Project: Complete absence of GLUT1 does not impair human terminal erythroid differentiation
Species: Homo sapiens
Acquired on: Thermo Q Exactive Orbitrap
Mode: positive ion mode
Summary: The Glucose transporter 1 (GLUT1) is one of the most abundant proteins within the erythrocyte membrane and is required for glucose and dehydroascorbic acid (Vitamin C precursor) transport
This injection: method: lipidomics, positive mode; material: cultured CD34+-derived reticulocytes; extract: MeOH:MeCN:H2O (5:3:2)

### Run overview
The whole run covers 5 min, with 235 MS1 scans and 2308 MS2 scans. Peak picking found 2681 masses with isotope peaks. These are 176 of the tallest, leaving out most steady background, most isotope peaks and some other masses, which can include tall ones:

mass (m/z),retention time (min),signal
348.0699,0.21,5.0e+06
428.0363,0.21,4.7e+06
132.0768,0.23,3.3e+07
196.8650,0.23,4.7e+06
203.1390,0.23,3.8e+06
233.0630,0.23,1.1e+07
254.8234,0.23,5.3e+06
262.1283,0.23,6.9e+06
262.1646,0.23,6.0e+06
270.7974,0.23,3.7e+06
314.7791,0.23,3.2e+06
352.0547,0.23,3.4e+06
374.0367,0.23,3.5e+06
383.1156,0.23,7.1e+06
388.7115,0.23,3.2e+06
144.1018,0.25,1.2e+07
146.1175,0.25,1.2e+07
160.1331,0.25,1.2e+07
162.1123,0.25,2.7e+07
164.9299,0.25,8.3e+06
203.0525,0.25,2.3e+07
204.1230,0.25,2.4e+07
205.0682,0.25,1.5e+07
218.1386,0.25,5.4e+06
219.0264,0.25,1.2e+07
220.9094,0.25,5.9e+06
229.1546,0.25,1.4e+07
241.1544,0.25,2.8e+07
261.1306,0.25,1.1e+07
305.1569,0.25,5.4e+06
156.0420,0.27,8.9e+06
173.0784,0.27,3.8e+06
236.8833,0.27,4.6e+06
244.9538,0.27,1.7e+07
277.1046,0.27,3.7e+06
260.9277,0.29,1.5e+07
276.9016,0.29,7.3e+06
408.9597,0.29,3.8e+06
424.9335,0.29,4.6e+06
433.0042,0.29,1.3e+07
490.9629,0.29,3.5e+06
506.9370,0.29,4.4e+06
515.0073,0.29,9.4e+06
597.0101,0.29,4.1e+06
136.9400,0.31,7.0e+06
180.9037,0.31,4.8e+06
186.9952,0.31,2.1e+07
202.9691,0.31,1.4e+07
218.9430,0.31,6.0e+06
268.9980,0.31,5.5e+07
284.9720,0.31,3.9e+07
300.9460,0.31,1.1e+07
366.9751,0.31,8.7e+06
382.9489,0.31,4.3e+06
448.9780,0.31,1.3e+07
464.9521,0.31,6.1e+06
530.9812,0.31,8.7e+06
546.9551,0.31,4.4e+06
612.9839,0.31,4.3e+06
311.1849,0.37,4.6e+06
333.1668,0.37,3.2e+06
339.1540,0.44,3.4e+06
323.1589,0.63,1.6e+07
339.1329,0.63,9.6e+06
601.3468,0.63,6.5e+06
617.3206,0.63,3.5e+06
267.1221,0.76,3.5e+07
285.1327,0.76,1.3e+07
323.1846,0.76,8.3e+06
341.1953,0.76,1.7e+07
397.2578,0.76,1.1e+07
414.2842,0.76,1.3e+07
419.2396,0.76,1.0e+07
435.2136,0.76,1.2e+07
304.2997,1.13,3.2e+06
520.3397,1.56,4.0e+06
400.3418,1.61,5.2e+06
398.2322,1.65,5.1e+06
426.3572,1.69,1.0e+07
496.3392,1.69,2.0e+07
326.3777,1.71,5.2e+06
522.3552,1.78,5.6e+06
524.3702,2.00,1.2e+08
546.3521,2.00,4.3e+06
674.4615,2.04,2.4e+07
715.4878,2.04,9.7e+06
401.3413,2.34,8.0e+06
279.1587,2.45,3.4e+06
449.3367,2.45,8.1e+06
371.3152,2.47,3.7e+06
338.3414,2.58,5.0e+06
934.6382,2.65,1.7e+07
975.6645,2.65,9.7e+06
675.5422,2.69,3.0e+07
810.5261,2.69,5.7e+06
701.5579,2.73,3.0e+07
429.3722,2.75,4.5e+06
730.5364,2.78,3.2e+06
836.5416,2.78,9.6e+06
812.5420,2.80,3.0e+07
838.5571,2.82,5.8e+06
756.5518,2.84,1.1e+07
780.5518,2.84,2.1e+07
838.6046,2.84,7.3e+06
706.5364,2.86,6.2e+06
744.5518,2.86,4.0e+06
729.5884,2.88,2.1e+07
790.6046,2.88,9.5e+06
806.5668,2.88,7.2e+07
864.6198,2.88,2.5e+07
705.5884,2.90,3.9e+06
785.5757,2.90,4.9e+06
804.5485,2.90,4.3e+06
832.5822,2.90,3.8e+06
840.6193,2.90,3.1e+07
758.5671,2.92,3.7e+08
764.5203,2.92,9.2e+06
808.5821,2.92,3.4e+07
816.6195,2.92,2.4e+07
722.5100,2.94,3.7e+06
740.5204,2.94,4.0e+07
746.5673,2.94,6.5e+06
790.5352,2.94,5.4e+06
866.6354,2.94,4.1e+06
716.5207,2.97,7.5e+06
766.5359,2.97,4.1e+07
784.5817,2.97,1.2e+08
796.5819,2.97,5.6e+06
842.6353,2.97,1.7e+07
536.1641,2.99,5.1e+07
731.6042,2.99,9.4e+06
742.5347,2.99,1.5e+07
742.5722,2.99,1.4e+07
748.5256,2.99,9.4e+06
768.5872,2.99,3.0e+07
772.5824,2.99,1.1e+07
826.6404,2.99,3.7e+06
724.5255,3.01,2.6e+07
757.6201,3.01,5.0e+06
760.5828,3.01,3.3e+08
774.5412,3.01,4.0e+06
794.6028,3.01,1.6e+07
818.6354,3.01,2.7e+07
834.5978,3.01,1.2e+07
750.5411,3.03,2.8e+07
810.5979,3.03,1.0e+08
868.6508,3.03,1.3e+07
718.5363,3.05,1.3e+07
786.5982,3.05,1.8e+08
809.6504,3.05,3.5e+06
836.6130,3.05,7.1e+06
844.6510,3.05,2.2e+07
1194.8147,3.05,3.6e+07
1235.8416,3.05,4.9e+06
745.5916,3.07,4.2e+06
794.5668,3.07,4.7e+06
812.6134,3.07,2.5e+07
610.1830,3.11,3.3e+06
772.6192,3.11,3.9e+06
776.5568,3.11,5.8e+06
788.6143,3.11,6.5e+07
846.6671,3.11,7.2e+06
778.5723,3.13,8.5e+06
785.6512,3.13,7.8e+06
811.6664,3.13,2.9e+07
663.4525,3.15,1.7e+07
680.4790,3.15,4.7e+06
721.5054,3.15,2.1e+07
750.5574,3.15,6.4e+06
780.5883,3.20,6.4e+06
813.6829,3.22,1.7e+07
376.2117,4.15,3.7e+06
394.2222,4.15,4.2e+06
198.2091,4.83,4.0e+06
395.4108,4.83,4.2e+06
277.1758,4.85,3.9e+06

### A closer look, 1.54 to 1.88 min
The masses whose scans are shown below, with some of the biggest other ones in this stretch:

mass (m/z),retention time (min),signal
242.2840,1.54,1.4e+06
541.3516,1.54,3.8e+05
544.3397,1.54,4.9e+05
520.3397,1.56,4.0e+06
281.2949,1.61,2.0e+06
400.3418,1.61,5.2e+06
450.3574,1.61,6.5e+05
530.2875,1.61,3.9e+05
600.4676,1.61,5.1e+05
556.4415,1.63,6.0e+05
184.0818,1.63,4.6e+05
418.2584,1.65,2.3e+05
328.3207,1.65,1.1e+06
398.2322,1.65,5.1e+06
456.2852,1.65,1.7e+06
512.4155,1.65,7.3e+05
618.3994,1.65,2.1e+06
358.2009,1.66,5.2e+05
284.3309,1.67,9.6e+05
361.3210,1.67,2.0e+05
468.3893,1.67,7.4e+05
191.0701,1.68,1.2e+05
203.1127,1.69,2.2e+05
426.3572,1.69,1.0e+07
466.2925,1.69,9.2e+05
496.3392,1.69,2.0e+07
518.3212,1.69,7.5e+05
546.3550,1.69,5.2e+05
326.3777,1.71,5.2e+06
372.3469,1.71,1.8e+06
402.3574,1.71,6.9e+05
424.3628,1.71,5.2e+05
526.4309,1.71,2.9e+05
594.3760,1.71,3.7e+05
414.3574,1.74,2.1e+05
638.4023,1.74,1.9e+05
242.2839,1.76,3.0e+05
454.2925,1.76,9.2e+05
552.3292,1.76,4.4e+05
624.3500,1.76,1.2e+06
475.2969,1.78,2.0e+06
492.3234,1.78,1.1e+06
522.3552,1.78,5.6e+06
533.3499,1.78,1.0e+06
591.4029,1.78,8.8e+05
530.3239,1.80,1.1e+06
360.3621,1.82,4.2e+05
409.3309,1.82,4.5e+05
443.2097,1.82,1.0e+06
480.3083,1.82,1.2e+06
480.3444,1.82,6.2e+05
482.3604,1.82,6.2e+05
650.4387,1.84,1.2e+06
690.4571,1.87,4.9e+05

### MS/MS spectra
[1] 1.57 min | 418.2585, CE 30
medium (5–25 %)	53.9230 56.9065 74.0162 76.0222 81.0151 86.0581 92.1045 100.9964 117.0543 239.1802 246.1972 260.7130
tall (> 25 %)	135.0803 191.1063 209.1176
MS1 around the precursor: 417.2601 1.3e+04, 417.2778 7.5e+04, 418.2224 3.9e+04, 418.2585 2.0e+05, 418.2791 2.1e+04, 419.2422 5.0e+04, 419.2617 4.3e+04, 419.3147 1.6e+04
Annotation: Composition C24H36NO5+; not identified further. This ion alone may not settle the call.

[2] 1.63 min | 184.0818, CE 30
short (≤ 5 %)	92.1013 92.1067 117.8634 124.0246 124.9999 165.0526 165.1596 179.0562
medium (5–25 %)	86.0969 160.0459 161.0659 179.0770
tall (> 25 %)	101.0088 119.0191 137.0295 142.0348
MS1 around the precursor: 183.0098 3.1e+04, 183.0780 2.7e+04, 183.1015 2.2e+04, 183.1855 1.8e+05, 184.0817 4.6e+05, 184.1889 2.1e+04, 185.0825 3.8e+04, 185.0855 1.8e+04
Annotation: Probably not a sample metabolite as such: magnesium adduct ion, MgC7H14NO3+.

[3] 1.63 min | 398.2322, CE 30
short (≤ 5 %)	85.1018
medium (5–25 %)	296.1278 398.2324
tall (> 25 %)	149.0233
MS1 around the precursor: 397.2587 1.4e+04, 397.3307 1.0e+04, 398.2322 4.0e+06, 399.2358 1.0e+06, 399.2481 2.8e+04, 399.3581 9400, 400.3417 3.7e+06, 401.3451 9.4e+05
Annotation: Composition C24H32NO4+; not identified further. Likely class: Benzene and substituted derivatives.

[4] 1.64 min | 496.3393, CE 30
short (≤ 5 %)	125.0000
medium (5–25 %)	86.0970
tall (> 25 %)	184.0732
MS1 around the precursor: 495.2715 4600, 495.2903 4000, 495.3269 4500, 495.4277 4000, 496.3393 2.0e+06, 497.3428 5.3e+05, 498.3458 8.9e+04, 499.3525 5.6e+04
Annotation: Peaks explained: 184.0732 C5H15NO4P+, 86.0970 C5H12N+. Composition C24H51NO7P+; not identified further. Likely class: Glycerophospholipids.

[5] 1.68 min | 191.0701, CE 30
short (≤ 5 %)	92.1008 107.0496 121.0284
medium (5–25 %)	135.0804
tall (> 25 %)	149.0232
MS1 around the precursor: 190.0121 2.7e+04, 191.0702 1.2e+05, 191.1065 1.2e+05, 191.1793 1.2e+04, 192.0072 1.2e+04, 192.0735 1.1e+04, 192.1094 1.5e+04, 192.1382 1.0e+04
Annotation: Peaks explained: 149.0232 C8H5O3+, 135.0804 C9H11O+. Composition C11H11O3+; not identified further.
Possible structures for C11H12O4 [M+H-H2O]+ (probability): 2-propoxycarbonylbenzoic acid, CCCOC(=O)c1ccccc1C(=O)O 34%; none of these 66%

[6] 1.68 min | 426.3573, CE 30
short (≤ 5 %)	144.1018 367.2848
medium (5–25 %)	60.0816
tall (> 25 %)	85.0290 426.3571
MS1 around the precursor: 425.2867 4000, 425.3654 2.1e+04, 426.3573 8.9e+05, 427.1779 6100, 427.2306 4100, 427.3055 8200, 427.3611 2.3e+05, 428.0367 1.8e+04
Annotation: Assigned ions: 85.0290 C4H5O2+, 60.0816 C3H10N+. Composition C25H48NO4+; not identified further. Likely class: Fatty Acyls.

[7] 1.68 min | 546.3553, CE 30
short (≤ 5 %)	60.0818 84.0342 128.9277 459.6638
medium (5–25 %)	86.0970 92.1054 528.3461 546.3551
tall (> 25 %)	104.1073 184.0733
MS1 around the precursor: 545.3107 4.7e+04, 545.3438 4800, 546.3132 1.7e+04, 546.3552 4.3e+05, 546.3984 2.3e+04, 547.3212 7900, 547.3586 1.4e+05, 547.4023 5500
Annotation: [M+H]+ of LPC 20:3, C28H52NO7P (rule-based lipid annotation).

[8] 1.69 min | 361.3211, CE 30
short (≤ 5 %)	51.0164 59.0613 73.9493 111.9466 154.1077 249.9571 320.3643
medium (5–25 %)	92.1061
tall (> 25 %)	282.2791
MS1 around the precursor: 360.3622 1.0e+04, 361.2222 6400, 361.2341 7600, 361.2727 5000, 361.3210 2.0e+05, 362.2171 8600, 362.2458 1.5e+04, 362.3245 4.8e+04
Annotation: Best ion formula, uncertain: C23H41N2O+.
Possible structures for C23H41N2O [M]+ (probability): N-(2-pyridin-1-ium-1-ylethyl)hexadecanamide, CCCCCCCCCCCCCCCC(=O)NCC[n+]1ccccc1 17%; none of these 83%

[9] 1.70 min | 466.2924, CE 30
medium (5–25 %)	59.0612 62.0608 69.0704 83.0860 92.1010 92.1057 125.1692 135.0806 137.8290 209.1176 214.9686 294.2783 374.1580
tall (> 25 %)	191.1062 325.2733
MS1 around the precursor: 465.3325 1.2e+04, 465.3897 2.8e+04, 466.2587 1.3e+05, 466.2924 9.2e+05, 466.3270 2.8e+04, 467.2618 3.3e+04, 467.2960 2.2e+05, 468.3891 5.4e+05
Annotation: Lipid: LPE 17:1 (C22H44NO7P, [M+H]+).

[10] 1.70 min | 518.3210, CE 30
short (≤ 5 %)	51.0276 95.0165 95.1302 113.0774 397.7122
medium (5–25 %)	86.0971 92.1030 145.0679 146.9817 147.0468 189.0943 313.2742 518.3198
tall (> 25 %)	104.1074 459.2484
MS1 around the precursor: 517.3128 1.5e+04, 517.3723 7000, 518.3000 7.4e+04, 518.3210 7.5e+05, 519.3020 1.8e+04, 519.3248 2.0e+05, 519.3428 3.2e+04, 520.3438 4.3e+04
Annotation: Assigned ions: 459.2484 C21H41NaO7P+, 146.9817 C2H5NaO4P+, 104.1074 C5H14NO+, 86.0971 C5H12N+. C24H50NO7P, seen as [M+Na]+: LPC 16:0. (lysophosphatidylcholine)

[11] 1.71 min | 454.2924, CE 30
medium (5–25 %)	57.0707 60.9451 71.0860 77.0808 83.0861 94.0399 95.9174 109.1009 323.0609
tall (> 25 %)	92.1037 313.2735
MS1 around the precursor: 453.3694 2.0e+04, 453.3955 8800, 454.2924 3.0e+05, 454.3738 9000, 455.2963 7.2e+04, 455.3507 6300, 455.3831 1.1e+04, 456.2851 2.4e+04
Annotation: Fragments: 313.2735 C19H37O3+, 109.1009 C8H13+. LPE 16:0, C21H44NO7P, [M+H]+; lysophosphatidylethanolamine by its class-specific fragments.

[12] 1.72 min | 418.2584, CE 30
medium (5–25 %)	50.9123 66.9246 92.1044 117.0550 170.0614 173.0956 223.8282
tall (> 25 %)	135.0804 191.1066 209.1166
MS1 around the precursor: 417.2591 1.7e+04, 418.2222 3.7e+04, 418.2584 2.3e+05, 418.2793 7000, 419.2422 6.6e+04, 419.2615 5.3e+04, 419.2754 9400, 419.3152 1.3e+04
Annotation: Composition C24H36NO5+; not identified further. This ion alone may not settle the call.

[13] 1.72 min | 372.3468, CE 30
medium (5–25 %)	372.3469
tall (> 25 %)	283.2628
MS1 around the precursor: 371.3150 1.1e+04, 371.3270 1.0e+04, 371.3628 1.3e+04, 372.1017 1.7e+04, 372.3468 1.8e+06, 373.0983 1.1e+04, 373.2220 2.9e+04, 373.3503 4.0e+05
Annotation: Composition C22H46NO3+; not identified further.

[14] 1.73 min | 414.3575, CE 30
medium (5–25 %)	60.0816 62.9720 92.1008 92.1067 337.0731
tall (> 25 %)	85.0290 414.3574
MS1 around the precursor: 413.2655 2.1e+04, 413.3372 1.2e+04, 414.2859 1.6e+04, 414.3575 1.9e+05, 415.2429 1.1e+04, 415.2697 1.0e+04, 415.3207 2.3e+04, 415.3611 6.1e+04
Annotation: Composition C24H48NO4+; not identified further. Likely class: Fatty Acyls.

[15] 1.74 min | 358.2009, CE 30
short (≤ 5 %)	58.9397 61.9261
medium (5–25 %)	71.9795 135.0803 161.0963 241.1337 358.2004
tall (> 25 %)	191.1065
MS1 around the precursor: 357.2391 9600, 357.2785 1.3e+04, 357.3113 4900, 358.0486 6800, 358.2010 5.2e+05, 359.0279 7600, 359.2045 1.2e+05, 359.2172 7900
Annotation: Fragment formulas: 191.1065 C12H15O2+, 161.0963 C11H13O+, 135.0803 C9H11O+. Likely Bisphenol A diglycidyl ether, CC(C)(c1ccc(OCC2CO2)cc1)c1ccc(OCC2CO2)cc1 (C21H24O4, [M+NH4]+). Likely class: Benzene and substituted derivatives.
Possible structures for C21H24O4 [M+NH4]+ (probability): Bisphenol A diglycidyl ether, CC(C)(c1ccc(OCC2CO2)cc1)c1ccc(OCC2CO2)cc1 89%; none of these 11%

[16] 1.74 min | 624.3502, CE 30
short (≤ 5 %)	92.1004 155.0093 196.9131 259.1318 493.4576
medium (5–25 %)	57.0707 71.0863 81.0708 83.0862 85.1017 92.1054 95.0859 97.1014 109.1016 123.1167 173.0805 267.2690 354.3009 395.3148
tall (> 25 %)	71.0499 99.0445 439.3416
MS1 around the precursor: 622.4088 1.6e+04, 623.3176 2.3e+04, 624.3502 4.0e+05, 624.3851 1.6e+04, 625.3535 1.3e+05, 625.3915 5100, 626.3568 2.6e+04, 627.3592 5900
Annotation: Assigned ions: 439.3416 C26H47O5+, 99.0445 C5H7O2+, 95.0859 C7H11+, 71.0863 C5H11+, 71.0499 C4H7O+, 57.0707 C4H9+. Composition C29H55NO11P+; not identified further. Likely class: Glycerophospholipids.

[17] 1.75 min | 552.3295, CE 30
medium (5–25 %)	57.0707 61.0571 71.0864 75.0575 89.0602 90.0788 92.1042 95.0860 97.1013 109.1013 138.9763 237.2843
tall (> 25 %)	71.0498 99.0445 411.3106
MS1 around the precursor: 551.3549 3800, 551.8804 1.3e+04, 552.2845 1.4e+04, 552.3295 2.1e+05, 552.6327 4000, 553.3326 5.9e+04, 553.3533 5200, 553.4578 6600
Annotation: Fragments: 411.3106 C24H43O5+, 99.0445 C5H7O2+, 97.1013 C7H13+, 95.0860 C7H11+, 71.0864 C5H11+, 71.0498 C4H7O+. Composition C26H51NO9P+; not identified further. Likely class: Glycerophospholipids.

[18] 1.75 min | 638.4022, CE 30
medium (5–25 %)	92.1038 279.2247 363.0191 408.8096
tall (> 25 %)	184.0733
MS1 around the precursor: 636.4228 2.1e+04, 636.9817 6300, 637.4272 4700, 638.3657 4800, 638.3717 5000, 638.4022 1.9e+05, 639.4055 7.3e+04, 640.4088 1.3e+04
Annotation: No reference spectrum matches. Formula candidates: C31H61NO10P+, score 0.34.

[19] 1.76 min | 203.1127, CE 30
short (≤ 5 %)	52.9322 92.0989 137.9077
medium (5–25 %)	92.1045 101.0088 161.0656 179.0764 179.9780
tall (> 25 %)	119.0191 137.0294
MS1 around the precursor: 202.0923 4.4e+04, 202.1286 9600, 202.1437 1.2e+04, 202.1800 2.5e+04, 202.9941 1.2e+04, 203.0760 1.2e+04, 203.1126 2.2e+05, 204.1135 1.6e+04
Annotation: Probably not a sample metabolite as such: magnesium adduct ion, MgC8H19O4+.

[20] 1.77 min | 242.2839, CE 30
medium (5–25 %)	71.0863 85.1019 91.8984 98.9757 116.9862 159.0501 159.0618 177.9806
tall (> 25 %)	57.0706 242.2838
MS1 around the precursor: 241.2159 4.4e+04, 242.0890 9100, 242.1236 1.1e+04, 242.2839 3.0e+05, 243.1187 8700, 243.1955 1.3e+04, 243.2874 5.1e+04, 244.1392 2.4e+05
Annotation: Fragments: 85.1019 C6H13+, 71.0863 C5H11+, 57.0706 C4H9+. Composition C16H36N+; not identified further.

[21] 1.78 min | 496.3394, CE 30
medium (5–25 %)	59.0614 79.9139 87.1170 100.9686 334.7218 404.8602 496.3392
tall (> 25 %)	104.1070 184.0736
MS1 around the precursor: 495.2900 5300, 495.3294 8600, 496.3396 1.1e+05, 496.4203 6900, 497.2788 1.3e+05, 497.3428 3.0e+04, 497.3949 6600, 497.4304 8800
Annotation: Elutes with scan 10, and the two masses fit one molecule, C24H50NO7P, as [M+Na]+ there and [M+H]+ here. Fragments are those of a lysophosphatidylcholine. Mass fits LPC 16:0, C24H50NO7P, as [M+H]+.

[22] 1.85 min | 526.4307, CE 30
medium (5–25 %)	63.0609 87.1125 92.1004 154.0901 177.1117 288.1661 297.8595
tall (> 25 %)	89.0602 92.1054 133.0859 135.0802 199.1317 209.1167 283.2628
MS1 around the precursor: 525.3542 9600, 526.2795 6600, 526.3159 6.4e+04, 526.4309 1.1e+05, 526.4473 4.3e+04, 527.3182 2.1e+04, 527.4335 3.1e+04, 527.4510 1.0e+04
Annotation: Best ion formula, uncertain: C27H60NO8+. The spectrum may be mixed.

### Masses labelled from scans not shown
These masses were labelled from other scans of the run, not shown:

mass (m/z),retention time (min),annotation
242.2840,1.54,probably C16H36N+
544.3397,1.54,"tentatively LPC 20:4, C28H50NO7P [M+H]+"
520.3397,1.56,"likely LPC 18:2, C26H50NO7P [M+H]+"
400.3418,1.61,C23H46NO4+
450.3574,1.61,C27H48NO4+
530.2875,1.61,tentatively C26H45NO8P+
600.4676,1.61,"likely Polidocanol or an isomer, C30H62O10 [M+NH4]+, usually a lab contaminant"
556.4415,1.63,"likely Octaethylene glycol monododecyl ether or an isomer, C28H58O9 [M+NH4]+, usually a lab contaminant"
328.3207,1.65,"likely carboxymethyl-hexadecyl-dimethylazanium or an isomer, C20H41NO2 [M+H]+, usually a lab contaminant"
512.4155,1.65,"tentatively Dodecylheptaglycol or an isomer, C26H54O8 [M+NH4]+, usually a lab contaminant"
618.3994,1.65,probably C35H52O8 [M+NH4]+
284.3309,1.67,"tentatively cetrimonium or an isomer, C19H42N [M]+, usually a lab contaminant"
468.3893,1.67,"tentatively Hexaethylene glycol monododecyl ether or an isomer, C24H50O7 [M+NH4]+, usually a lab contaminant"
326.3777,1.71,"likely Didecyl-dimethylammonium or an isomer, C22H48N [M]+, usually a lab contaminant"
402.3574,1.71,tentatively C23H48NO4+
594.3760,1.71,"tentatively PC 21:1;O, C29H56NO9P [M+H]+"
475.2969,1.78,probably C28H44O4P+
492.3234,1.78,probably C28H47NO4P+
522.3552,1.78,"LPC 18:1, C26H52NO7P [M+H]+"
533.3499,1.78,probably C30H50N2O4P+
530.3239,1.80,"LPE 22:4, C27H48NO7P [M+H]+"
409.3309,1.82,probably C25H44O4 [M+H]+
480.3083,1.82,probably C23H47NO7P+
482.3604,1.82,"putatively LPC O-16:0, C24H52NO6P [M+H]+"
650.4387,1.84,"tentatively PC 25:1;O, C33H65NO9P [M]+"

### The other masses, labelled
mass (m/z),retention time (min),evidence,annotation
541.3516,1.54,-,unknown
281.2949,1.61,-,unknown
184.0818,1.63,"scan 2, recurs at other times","probably a magnesium adduct ion (perhaps background, or a peak's tail)"
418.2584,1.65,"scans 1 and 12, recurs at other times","probably C24H36NO5+ (perhaps background, or a peak's tail)"
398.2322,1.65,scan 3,C24H32NO4+
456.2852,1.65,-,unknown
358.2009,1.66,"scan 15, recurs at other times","likely Bisphenol A diglycidyl ether, C21H24O4 [M+NH4]+, usually a lab contaminant (perhaps background, or a peak's tail)"
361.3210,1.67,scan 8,tentatively C23H41N2O+
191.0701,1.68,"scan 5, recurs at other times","C11H11O3+ (perhaps background, or a peak's tail)"
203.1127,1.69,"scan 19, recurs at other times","probably a magnesium adduct ion (perhaps background, or a peak's tail)"
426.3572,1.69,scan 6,C25H48NO4+
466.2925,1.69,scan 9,"LPE 17:1, C22H44NO7P [M+H]+"
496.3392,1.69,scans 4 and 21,"LPC 16:0, C24H50NO7P [M+H]+"
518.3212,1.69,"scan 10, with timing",probably [M+Na]+ of the molecule that gives 496.3392 (LPC 16:0)
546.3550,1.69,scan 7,"LPC 20:3, C28H52NO7P [M+H]+"
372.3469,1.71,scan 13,probably C22H46NO3+
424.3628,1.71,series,"likely an ethoxylated polymer, in a series 44.026 Da apart in neutral mass"
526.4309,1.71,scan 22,tentatively C27H60NO8+ (the spectrum may be mixed)
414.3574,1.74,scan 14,C24H48NO4+
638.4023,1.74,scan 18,unknown
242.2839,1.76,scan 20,probably C16H36N+
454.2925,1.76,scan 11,"LPE 16:0, C21H44NO7P [M+H]+"
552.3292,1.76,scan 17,C26H51NO9P+
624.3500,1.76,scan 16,C29H55NO11P+
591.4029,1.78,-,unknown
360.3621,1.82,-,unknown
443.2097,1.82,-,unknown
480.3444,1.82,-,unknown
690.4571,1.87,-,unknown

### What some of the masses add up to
- At 1.69 min, 2 masses probably come from one molecule, LPC 16:0 (C24H50NO7P): 496.3392 [M+H]+ and 518.3212 [M+Na]+.